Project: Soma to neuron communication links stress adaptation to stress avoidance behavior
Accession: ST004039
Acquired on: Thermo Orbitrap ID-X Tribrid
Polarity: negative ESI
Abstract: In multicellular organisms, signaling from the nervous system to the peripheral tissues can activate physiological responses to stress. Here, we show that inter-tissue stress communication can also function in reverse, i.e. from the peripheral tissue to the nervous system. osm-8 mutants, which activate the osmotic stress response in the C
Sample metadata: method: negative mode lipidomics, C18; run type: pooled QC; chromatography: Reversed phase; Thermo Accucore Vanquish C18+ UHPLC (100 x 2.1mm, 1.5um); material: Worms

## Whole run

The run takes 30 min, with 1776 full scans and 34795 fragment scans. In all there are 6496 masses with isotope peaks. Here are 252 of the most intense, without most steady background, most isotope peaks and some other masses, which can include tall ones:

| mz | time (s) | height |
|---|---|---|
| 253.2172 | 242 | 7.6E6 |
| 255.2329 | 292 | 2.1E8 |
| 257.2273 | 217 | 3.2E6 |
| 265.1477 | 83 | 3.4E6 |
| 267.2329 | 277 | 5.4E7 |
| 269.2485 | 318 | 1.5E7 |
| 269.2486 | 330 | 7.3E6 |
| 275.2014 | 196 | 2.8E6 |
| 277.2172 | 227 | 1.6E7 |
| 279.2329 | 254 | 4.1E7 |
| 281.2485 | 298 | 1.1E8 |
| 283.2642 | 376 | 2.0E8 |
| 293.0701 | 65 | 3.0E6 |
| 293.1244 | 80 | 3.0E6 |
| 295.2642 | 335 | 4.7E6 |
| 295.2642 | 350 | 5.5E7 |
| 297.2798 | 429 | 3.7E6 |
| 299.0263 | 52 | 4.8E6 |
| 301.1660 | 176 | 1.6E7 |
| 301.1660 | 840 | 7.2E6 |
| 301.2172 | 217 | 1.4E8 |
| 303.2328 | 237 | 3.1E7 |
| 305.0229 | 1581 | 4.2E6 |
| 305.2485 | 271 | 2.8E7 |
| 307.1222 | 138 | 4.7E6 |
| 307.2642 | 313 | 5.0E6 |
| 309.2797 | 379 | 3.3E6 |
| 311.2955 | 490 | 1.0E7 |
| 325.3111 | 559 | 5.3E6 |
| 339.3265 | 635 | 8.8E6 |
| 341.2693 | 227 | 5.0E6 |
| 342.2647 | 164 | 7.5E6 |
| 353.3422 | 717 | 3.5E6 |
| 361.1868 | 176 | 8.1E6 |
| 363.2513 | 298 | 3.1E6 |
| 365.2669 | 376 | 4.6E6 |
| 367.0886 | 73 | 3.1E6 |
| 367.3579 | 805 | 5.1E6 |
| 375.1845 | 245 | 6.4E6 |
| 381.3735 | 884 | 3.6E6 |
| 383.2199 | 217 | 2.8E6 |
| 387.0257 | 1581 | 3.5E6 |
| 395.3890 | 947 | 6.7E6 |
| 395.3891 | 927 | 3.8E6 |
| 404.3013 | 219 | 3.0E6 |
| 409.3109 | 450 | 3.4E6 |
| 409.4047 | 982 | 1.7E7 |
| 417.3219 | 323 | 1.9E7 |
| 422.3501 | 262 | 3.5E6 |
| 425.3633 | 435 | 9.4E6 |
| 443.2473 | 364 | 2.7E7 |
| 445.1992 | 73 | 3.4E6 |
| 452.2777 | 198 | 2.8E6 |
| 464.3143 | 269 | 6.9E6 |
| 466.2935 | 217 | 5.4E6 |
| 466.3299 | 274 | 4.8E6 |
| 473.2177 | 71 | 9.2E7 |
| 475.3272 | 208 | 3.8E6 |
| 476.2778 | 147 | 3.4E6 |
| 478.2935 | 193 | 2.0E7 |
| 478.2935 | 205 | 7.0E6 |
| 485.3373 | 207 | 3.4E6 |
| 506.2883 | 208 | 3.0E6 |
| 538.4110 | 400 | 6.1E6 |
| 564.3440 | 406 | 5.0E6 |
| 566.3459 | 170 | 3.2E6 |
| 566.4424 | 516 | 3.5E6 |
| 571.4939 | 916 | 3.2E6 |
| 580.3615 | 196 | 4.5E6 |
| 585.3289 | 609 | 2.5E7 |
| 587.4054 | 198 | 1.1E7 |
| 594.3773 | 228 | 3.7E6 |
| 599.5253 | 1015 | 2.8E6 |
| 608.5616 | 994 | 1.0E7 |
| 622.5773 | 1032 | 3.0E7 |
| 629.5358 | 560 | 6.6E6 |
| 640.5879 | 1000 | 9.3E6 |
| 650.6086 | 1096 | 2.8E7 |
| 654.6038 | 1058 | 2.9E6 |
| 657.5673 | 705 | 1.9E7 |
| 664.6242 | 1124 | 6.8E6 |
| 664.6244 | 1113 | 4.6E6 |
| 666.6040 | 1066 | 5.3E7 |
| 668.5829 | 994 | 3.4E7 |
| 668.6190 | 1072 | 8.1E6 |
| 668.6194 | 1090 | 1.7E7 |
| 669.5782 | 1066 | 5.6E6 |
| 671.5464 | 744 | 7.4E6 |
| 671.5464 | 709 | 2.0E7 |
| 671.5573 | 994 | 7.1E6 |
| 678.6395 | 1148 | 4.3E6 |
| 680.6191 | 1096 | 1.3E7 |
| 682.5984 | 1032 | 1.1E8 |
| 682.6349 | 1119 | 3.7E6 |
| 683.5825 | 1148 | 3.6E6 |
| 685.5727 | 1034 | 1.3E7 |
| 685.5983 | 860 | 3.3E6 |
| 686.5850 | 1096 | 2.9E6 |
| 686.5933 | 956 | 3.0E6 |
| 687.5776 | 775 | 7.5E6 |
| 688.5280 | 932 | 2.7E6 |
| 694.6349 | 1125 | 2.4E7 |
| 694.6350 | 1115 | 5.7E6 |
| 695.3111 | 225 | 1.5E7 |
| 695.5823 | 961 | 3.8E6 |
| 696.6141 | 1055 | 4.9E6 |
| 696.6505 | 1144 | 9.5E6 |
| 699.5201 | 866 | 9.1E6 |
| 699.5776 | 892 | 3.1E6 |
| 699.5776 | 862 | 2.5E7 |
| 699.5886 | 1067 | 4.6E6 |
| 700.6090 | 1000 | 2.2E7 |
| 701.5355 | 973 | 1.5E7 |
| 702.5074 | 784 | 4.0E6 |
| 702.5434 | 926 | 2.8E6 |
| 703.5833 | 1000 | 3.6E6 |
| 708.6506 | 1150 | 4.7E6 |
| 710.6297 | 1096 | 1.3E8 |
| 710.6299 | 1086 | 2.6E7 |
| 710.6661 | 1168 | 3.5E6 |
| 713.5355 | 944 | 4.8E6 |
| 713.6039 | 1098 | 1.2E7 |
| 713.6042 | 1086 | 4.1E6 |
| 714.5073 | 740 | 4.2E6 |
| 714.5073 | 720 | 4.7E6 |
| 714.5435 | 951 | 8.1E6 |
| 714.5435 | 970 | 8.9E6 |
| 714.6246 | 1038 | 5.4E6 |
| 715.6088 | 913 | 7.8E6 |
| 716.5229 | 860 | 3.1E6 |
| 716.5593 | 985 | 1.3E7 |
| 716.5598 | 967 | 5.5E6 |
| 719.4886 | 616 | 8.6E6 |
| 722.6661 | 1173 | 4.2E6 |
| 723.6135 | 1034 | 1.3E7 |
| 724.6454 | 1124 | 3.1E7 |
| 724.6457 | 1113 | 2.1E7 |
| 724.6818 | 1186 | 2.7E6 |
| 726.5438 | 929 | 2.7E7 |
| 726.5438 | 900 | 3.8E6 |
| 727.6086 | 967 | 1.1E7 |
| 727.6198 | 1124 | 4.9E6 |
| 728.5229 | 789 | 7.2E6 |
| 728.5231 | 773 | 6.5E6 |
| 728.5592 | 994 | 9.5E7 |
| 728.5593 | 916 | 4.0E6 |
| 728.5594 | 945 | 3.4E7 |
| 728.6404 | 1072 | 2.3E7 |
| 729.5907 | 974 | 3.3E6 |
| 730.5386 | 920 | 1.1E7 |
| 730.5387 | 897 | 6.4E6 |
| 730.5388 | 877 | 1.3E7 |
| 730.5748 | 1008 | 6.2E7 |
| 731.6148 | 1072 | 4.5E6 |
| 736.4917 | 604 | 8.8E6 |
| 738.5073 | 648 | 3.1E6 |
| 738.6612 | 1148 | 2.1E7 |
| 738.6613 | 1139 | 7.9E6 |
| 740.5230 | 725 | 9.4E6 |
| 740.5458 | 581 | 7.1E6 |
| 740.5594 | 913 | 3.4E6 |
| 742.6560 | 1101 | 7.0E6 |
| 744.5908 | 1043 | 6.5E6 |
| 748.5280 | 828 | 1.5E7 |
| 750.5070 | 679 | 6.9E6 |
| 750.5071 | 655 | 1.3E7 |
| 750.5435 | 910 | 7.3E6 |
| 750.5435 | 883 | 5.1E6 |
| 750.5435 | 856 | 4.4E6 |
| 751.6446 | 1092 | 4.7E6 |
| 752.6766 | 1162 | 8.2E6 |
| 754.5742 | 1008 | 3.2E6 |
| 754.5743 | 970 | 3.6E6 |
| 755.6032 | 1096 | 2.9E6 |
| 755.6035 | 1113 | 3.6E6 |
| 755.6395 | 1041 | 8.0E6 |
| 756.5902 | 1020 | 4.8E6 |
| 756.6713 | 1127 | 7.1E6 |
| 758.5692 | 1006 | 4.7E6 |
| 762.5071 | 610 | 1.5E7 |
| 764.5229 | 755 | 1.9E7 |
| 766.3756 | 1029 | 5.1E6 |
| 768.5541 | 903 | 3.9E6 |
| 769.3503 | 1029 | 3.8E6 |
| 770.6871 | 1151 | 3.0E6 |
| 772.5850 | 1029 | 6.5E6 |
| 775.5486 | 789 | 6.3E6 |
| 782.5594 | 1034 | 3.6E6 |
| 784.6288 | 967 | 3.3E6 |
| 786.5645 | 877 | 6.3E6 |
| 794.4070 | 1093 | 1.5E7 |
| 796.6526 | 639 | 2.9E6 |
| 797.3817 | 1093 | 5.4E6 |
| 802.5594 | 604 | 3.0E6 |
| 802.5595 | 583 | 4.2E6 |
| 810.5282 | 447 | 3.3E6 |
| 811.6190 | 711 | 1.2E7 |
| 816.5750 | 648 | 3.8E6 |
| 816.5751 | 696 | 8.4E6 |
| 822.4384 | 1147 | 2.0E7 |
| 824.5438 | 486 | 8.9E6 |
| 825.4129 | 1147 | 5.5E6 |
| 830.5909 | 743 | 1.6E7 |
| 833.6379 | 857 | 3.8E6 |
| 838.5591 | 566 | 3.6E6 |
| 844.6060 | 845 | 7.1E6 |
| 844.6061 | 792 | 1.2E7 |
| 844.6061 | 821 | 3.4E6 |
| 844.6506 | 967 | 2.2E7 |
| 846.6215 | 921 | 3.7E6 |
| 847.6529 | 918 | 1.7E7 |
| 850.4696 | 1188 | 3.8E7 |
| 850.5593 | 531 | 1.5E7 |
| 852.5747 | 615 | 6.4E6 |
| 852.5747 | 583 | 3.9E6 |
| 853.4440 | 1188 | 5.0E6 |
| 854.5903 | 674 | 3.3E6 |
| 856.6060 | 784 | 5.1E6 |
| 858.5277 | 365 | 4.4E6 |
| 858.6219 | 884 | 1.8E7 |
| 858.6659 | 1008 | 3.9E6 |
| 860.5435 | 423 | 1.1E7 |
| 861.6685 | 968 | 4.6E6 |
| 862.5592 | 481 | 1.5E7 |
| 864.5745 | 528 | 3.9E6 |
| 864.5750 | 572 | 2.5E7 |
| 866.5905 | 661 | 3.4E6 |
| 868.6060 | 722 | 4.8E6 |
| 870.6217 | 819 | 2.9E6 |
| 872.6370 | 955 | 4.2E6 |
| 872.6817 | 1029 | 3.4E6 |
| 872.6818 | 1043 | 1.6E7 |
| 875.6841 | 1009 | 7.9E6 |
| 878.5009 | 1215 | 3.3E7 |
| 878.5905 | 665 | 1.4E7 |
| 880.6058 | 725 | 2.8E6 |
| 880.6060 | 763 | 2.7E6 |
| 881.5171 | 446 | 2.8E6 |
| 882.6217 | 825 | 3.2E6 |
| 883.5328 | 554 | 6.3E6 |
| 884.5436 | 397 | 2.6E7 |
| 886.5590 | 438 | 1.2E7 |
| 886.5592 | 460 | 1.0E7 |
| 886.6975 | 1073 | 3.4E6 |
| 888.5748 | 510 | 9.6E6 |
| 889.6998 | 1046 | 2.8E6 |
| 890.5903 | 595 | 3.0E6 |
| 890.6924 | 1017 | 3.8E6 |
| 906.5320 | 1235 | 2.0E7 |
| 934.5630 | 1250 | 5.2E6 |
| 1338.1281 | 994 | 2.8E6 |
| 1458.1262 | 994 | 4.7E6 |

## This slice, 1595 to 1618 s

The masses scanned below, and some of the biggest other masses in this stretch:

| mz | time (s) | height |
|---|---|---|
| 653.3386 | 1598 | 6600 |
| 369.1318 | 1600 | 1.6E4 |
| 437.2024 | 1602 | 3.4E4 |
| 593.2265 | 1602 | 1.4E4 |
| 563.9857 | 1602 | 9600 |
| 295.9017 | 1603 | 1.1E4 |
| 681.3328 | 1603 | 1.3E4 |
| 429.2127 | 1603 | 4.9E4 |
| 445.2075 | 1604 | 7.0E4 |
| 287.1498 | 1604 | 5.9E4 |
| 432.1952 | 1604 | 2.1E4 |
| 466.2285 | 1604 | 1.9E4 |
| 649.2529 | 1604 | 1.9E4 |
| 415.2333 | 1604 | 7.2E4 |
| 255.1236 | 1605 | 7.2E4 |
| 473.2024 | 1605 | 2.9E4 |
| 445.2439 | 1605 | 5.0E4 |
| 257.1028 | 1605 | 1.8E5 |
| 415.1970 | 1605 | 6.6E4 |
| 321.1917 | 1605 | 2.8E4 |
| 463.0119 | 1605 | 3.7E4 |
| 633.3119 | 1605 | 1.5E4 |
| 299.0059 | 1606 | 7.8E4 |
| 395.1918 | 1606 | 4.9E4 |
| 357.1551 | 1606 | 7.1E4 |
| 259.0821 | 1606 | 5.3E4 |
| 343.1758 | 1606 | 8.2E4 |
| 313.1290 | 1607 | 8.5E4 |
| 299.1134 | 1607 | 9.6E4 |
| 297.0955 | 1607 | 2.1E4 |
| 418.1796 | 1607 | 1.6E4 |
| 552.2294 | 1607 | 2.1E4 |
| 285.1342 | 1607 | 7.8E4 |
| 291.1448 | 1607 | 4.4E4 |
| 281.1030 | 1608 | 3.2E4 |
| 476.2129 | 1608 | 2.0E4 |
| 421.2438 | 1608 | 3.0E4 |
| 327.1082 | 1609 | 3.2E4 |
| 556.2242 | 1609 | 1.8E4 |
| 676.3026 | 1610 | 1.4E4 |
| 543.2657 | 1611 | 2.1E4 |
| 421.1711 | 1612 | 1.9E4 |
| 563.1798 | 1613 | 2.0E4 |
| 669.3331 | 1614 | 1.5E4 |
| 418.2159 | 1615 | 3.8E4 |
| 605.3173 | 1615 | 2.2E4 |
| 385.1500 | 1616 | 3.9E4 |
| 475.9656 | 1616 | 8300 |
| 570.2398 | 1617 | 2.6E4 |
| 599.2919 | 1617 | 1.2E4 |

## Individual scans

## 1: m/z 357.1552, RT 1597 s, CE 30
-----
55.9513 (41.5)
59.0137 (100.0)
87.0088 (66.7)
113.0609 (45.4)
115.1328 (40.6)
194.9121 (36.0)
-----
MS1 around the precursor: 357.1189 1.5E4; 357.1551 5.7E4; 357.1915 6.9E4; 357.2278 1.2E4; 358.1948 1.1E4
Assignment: The ion is C17H25O8-. Confidence 0.97.
Peaks:
- 113.0609 C6H9O2-
- 87.0088 C3H3O3-
- 59.0137 C2H3O2-

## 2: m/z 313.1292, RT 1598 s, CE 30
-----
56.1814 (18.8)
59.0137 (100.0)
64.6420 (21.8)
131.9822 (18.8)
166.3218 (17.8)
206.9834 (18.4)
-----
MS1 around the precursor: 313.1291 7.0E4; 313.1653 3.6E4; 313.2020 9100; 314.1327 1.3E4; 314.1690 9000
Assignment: Best ion formula, uncertain: C15H21O7-. This scan alone may not settle the call. Confidence 0.82.
Peaks:
- 59.0137 C2H3O2-

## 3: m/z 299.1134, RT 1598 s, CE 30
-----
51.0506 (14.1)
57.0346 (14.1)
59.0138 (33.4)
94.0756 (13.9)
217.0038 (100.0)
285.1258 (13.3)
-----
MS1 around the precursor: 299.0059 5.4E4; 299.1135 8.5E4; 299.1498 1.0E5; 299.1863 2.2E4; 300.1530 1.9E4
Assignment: Best ion formula, uncertain: C14H19O7-. Another ion of the same compound would help confirm this. Much of the strong signal is not assigned to this ion. The spectrum may be mixed.

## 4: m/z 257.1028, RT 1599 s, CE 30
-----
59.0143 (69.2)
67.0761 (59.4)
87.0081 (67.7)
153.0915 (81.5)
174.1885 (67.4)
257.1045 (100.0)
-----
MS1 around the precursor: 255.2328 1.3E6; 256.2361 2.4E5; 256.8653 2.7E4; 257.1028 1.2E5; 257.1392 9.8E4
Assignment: The ion is C12H17O6-. Confidence 0.93.
Peaks:
- 257.1045 precursor
- 153.0915 C9H13O2-
- 87.0081 C3H3O3-
- 59.0143 C2H3O2-
Possible structures for C12H18O6 [M-H]- (probability):
- 2-(2-acetyloxyethyl)cyclohexane-1,4-dicarboxylic acid, CC(=O)OCCC1CC(C(=O)O)CCC1C(=O)O (5%)
- 3,5-diacetyloxy-4-methylcyclohexane-1-carboxylic acid, CC(=O)OC1CC(C(=O)O)CC(OC(C)=O)C1C (5%)
- 6-acetyloxy-2-ethoxycarbonyl-2-methylhex-3-enoic acid, CCOC(=O)C(C)(C=CCCOC(C)=O)C(=O)O (4%)
- none of these (86%)

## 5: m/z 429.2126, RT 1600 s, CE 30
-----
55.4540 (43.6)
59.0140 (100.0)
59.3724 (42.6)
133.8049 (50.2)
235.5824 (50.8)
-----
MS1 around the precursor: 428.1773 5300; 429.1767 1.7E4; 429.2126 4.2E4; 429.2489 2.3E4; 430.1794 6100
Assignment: Best ion formula, uncertain: C21H33O9-. This scan alone may not settle the call. Much of the strong signal is not assigned to this ion. The spectrum may be mixed.

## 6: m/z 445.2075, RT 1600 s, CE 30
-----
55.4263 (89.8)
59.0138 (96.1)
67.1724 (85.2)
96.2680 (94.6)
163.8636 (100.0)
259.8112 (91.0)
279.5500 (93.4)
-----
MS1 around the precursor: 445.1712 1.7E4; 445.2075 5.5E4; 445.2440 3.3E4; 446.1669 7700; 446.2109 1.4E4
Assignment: Best ion formula, uncertain: C21H33O10-. Another ion of the same compound would help confirm this. Much of the strong signal is not assigned to this ion. The spectrum may be mixed.

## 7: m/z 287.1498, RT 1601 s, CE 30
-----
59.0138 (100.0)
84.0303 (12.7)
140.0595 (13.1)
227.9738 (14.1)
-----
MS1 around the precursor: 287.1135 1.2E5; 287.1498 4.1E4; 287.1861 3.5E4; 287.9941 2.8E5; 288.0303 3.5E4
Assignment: The ion is C14H23O6-. Confidence 0.91.
Peaks:
- 59.0138 C2H3O2-

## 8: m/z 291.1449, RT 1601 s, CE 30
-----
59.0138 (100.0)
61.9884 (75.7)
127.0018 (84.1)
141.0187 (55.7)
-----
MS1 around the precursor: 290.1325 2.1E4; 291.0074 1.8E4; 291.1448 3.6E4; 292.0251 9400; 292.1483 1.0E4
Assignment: The ion is C13H23O7-. Another ion of the same compound would help confirm this. Much of the strong signal is not assigned to this ion.

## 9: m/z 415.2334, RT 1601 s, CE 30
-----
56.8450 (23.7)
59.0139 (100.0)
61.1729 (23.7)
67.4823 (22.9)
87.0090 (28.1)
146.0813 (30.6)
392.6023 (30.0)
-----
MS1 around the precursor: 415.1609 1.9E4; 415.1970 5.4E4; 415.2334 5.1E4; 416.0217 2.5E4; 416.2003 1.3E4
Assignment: Best ion formula, uncertain: C21H35O8-. Much of the strong signal is not assigned to this ion. The spectrum may be mixed.

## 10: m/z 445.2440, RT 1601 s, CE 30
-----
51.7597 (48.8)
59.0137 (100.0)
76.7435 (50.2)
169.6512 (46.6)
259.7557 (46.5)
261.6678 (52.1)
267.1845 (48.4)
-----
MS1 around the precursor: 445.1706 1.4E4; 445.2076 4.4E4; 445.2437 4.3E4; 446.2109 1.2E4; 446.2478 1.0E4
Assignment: Best ion formula, uncertain: C22H37O9-. This scan alone may not settle the call. Much of the strong signal is not assigned to this ion. The spectrum may be mixed.

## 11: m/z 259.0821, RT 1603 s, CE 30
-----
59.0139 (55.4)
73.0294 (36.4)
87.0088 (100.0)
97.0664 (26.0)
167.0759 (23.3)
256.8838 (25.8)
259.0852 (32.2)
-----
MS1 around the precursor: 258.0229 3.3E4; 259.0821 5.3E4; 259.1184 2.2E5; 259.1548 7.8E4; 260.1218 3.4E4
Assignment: The ion is C11H15O7-. Confidence 0.99.
Peaks:
- 259.0852 precursor
- 97.0664 C6H9O-
- 87.0088 C3H3O3-
- 73.0294 C3H5O2-
- 59.0139 C2H3O2-

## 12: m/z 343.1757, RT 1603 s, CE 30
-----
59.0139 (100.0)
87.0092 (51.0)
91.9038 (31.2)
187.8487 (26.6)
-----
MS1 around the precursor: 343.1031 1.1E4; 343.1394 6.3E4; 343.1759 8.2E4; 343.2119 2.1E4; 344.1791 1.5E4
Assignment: The ion is C17H27O7-. Confidence 0.95.
Peaks:
- 87.0092 C3H3O3-
- 59.0139 C2H3O2-

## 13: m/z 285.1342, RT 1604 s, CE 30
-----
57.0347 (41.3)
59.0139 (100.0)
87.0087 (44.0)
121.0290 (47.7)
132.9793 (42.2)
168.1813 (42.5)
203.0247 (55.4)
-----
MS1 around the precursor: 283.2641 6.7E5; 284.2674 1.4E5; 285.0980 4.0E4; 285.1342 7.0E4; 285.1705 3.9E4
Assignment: The ion is C14H21O6-. Confidence 0.98.
Peaks:
- 121.0290 C7H5O2-
- 87.0087 C3H3O3-
- 59.0139 C2H3O2-
- 57.0347 C3H5O-

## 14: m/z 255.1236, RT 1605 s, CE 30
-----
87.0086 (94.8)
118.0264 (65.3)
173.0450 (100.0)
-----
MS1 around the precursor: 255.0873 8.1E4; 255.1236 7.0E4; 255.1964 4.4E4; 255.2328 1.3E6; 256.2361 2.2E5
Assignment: The ion is C13H19O5-. Confidence 0.91.
Peaks:
- 173.0450 C7H9O5-
- 87.0086 C3H3O3-

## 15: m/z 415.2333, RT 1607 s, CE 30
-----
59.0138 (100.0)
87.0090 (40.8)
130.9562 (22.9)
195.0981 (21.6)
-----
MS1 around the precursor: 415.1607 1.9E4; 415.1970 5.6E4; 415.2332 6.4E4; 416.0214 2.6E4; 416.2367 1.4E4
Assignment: The ion is C21H35O8-. Confidence 0.93.
Peaks:
- 87.0090 C3H3O3-
- 59.0138 C2H3O2-

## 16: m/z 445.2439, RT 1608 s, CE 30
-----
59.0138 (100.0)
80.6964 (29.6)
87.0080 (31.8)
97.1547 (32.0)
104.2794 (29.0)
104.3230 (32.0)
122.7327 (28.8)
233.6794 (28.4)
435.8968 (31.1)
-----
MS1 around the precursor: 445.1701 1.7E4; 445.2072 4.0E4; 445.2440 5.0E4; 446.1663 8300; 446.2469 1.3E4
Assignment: Best ion formula, uncertain: C22H37O9-. Much of the strong signal is not assigned to this ion. The spectrum may be mixed.

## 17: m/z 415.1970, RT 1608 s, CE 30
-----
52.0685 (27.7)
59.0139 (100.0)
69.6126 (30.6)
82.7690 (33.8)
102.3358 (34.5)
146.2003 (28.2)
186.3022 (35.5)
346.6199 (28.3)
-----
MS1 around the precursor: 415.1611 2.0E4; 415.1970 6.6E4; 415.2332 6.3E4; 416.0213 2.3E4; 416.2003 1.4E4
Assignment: The ion is C20H31O9-. This scan alone may not settle the call. Much of the strong signal is not assigned to this ion. The spectrum may be mixed.

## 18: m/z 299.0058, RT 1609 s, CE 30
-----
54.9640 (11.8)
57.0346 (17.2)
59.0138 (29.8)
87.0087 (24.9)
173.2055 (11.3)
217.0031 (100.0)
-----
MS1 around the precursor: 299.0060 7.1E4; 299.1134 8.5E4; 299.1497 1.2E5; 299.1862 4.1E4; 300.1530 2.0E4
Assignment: No formula scored well. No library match. The spectrum may be mixed.

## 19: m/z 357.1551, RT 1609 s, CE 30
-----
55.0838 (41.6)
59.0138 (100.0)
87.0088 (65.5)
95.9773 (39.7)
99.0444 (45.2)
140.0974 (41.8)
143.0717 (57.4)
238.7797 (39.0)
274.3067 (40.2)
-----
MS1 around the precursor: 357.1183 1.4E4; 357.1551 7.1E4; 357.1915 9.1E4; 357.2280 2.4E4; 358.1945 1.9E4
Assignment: Best ion formula, uncertain: C17H25O8-. This scan alone may not settle the call. Confidence 0.83. The spectrum may be mixed.
Peaks:
- 143.0717 C7H11O3-
- 99.0444 C5H7O2-
- 87.0088 C3H3O3-
- 59.0138 C2H3O2-

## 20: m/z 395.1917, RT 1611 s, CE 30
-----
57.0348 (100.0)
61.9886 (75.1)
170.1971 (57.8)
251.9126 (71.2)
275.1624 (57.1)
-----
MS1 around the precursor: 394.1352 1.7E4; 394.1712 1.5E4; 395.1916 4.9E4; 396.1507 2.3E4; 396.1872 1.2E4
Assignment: Best ion formula, uncertain: C17H31O10-. Another ion of the same compound would help confirm this. Much of the strong signal is not assigned to this ion.

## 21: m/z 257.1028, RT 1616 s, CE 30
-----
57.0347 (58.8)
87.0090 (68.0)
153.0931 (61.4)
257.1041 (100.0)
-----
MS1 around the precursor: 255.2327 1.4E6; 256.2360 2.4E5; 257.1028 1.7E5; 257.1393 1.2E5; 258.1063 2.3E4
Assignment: The ion is C12H17O6-. Confidence 0.96.
Peaks:
- 257.1041 precursor
- 153.0931 C9H13O2-
- 87.0090 C3H3O3-
- 57.0347 C3H5O-

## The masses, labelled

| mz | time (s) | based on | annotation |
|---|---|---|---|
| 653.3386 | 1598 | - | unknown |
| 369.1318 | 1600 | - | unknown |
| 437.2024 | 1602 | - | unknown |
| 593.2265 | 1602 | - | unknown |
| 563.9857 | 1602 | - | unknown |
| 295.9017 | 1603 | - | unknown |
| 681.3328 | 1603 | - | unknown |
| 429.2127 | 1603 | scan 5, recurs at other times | tentatively C21H33O9- (the spectrum may be mixed) (perhaps background, or a peak's tail) |
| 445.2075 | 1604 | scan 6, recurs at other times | tentatively C21H33O10- (the spectrum may be mixed) (perhaps background, or a peak's tail) |
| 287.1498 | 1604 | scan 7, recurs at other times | C14H23O6- (perhaps background, or a peak's tail) |
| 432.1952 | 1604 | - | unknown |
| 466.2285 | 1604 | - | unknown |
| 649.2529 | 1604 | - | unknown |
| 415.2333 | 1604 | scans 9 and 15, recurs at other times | tentatively C21H35O8- (the spectrum may be mixed) (perhaps background, or a peak's tail) |
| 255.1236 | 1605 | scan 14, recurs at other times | C13H19O5- (perhaps background, or a peak's tail) |
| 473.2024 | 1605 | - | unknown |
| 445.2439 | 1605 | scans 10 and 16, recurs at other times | tentatively C22H37O9- (the spectrum may be mixed) (perhaps background, or a peak's tail) |
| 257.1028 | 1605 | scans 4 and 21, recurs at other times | C12H17O6- (perhaps background, or a peak's tail) |
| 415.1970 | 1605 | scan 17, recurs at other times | probably C20H31O9- (the spectrum may be mixed) (perhaps background, or a peak's tail) |
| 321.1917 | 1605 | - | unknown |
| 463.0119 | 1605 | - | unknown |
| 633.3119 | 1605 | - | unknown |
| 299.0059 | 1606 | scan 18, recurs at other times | unknown (perhaps background, or a peak's tail) |
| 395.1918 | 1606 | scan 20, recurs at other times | tentatively C17H31O10- (the spectrum may be mixed) (perhaps background, or a peak's tail) |
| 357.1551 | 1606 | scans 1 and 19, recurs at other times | C17H25O8- (perhaps background, or a peak's tail) |
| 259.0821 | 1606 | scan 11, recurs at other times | C11H15O7- (perhaps background, or a peak's tail) |
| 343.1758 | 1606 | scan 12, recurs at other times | C17H27O7- (perhaps background, or a peak's tail) |
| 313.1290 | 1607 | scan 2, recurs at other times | tentatively C15H21O7- (perhaps background, or a peak's tail) |
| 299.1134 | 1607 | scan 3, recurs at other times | tentatively C14H19O7- (the spectrum may be mixed) (perhaps background, or a peak's tail) |
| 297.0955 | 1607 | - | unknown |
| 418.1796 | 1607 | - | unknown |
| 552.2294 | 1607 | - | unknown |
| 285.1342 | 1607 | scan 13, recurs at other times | C14H21O6- (perhaps background, or a peak's tail) |
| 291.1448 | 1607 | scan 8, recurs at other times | probably C13H23O7- (the spectrum may be mixed) (perhaps background, or a peak's tail) |
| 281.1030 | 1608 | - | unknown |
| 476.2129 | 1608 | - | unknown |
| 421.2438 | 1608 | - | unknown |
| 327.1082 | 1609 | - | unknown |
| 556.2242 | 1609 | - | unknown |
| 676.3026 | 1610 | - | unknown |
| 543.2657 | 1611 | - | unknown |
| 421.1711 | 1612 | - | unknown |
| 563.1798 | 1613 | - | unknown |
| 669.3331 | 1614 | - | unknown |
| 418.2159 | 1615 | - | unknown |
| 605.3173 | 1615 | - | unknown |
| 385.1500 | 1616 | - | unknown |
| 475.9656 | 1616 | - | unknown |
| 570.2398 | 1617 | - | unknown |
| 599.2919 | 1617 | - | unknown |